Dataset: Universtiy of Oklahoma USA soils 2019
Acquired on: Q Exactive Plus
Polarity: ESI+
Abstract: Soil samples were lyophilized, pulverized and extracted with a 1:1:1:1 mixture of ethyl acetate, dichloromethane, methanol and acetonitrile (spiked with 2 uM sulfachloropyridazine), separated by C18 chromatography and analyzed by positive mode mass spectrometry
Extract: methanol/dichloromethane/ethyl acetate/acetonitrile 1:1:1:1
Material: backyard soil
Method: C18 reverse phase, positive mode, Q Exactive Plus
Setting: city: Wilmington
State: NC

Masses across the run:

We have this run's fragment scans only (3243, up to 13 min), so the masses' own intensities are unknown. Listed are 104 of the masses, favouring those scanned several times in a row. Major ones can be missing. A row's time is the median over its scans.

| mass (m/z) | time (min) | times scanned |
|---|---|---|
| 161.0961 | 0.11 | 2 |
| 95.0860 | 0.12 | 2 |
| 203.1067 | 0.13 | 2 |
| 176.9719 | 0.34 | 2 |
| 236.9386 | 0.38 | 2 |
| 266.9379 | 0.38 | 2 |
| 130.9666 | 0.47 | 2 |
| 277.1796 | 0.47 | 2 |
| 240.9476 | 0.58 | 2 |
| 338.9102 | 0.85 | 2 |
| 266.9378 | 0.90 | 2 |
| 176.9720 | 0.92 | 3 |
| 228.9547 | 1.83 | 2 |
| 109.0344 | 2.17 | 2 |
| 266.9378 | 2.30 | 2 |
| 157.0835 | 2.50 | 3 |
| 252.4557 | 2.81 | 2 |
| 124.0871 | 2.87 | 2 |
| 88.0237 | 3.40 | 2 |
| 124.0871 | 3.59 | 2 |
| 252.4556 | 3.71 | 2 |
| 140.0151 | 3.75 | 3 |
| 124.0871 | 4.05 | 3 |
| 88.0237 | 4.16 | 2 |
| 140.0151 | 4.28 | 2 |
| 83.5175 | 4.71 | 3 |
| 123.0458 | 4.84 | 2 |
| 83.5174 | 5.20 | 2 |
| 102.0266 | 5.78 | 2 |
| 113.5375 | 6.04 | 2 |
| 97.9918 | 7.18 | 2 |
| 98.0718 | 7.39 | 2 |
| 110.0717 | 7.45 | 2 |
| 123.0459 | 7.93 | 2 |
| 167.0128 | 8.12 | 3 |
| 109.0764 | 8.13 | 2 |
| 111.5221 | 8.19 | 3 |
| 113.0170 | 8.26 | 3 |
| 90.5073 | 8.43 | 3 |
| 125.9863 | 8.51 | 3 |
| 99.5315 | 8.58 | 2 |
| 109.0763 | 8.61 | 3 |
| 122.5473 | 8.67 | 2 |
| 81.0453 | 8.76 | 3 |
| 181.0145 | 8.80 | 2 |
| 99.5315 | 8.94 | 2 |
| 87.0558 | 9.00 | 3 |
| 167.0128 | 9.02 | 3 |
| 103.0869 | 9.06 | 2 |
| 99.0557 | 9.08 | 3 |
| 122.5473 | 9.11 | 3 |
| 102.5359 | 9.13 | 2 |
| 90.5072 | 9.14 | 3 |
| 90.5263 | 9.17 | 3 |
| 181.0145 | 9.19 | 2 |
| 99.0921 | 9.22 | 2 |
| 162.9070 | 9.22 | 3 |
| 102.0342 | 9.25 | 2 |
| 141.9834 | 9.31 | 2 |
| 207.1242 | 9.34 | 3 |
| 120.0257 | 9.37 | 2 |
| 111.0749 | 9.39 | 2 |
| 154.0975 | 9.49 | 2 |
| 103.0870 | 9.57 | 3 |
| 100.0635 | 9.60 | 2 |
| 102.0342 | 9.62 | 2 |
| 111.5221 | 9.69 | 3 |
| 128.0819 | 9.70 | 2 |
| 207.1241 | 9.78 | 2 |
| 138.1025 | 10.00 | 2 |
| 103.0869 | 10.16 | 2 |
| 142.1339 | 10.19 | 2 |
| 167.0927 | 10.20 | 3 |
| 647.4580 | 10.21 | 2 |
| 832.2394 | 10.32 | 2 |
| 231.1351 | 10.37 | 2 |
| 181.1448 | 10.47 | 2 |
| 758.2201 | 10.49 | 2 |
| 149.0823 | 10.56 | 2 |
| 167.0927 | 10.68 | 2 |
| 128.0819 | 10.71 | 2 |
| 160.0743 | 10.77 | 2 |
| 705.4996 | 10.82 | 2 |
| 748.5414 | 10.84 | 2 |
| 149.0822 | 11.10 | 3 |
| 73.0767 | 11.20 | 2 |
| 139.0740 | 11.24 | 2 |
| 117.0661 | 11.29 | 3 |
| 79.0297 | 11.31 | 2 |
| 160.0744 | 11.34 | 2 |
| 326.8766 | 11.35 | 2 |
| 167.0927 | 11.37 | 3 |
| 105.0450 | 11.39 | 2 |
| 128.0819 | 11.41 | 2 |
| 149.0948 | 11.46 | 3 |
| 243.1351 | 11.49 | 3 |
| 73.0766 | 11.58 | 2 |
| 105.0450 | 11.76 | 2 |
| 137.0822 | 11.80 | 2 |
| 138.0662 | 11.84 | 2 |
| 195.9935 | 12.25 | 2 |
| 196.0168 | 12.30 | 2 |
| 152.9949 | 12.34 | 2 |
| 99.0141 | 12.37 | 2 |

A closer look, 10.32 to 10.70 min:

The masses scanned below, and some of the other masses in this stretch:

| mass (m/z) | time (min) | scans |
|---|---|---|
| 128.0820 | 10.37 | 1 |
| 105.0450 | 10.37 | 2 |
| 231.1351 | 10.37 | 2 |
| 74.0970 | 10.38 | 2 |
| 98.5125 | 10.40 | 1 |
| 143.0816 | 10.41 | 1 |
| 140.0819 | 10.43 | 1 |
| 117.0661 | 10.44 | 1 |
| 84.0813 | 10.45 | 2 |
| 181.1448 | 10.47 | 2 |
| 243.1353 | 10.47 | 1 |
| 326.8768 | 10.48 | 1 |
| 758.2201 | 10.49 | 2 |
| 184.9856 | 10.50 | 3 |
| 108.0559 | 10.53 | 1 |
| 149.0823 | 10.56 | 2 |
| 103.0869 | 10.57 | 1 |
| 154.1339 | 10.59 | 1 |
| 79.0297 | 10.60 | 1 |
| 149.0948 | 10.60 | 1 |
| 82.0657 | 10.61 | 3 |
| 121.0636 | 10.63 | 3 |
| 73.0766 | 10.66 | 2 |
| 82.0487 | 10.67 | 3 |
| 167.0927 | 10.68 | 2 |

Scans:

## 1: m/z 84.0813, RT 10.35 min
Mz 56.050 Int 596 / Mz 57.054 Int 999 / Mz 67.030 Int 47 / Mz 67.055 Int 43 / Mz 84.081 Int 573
C5H10N+; most likely C5H9N as [M+H]+. No structure assigned.

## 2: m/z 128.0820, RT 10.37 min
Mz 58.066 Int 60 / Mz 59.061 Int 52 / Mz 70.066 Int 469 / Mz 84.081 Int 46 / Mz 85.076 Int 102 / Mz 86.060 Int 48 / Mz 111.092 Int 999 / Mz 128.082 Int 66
Tentative composition C5H10N3O+. Some main peaks are unassigned, so the spectrum may be mixed.

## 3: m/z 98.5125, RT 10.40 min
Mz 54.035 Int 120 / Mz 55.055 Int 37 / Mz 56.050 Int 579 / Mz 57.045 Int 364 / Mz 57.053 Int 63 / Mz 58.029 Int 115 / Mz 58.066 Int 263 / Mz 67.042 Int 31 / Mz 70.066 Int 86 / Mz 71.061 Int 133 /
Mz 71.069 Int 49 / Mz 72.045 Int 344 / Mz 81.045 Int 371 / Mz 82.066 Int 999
Not annotated.

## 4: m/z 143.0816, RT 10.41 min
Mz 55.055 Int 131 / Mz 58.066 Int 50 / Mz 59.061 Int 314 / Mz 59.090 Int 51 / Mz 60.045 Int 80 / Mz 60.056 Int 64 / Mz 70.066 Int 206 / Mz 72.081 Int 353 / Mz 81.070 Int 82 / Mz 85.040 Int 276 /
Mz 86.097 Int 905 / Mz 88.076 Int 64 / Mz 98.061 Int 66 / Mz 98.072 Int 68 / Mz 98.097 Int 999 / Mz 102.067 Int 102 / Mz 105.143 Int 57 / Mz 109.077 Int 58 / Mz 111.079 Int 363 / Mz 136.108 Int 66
Ion formula C6H11N2O2+; adduct and structure open. Some main peaks are unassigned, so the spectrum may be mixed.

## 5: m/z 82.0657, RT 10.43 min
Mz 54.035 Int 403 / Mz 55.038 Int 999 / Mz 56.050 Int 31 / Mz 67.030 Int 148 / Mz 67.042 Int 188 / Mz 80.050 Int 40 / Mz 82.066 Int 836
C5H8N+; most likely C5H7N as [M+H]+. No structure assigned.

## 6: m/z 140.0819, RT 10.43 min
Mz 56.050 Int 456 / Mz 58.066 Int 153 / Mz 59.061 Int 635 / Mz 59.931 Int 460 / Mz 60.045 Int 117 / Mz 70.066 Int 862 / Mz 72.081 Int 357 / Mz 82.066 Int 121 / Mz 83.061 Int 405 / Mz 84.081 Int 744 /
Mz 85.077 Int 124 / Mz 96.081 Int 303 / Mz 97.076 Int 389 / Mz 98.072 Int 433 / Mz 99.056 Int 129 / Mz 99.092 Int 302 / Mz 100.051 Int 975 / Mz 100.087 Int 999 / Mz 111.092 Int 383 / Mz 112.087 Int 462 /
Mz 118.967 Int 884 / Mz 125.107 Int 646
Tentative composition C6H10N3O+. Confidence 0.81.
Fragment ions: 56.050 = C3H6N+ loss of C3H4N2O | 58.066 = C3H8N+ loss of C3H2N2O | 59.061 = C2H7N2+ loss of C4H3NO | 60.045 = C2H6NO+ loss of C4H4N2 | 70.066 = C4H8N+ loss of C2H2N2O | 72.081 = C4H10N+ loss of C2N2O | 82.066 = C5H8N+ loss of CH2N2O | 83.061 = C4H7N2+ loss of C2H3NO | 84.081 = C5H10N+ loss of CN2O | 85.077 = C4H9N2+ loss of C2HNO | 97.076 = C5H9N2+ loss of HNCO | 98.072 = C4H8N3+ loss of C2H2O | 99.056 = C4H7N2O+ loss of C2H3N | 100.051 = C3H6N3O+ loss of C3H4 | 112.087 = C5H10N3+ loss of CO

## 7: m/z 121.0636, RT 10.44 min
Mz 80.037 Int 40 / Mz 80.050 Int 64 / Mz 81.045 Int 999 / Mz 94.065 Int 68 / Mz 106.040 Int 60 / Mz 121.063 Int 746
By mass alone: 81.045 C4H5N2+, 80.050 C5H6N+.

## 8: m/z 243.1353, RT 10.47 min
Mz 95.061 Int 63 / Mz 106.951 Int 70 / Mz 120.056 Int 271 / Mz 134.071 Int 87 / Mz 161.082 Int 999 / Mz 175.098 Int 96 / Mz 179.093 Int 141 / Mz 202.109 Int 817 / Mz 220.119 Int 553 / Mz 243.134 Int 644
By mass alone: 134.071 C7H8N3+, 120.056 C6H6N3+, 95.061 C5H7N2+.

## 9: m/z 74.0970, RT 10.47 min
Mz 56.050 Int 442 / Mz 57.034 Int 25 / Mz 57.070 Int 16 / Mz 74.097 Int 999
Tentative composition C4H12N+.

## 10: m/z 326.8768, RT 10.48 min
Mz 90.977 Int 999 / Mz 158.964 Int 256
Reads as inorganic or metal-containing ion. Confidence 0.80.

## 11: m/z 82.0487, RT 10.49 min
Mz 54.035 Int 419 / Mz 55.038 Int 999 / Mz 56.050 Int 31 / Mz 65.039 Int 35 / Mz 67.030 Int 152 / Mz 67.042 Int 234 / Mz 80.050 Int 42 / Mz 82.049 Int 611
Losses from the precursor: HCN to 55.038.

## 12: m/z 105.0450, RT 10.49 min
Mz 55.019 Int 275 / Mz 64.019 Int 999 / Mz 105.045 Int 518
Tentative composition C6H5N2+. This scan alone may not settle the call. Confidence 0.89.
Fragment ions: 64.019 = C4H2N+ loss of C2H3N | 105.045 = C6H5N2+ (precursor)

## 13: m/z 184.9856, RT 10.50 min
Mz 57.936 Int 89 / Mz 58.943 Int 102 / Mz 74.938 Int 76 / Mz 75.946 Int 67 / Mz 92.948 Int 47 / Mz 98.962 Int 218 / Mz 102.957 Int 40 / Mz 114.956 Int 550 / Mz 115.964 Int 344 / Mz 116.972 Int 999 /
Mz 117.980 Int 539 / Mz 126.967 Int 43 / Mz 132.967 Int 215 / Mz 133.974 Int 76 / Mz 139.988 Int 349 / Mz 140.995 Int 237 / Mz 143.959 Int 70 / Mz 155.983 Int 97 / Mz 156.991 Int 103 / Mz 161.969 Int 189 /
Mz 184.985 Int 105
Reads as inorganic or metal-containing ion. Confidence 0.80.

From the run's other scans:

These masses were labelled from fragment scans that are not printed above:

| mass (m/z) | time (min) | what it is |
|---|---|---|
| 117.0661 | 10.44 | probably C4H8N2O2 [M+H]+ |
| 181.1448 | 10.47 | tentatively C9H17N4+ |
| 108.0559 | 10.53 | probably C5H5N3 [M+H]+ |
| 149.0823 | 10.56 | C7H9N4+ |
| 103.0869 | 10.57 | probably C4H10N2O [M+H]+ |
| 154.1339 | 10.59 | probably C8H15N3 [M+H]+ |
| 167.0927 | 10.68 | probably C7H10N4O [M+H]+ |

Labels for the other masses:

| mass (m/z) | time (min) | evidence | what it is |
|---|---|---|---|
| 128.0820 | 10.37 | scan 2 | tentatively C5H10N3O+ (the spectrum may be mixed) |
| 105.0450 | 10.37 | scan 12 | tentatively C6H5N2+ |
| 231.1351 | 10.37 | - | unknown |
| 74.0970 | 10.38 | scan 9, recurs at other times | tentatively C4H12N+ (perhaps background, or a peak's tail) |
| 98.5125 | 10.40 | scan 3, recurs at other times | unknown (perhaps background, or a peak's tail) |
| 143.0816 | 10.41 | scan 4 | probably C6H11N2O2+ (the spectrum may be mixed) |
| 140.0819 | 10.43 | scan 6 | tentatively C6H10N3O+ |
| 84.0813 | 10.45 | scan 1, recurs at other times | probably C5H9N [M+H]+ (perhaps background, or a peak's tail) |
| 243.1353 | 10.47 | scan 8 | unknown |
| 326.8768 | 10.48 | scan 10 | probably an inorganic or metal-containing ion |
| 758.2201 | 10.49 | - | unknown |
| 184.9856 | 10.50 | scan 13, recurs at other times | probably an inorganic or metal-containing ion (perhaps background, or a peak's tail) |
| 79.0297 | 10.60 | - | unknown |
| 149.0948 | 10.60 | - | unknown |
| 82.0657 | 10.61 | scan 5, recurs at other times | probably C5H7N [M+H]+ (perhaps background, or a peak's tail) |
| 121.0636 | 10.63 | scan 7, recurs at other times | unknown (perhaps background, or a peak's tail) |
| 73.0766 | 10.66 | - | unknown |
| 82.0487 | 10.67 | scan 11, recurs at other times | unknown (perhaps background, or a peak's tail) |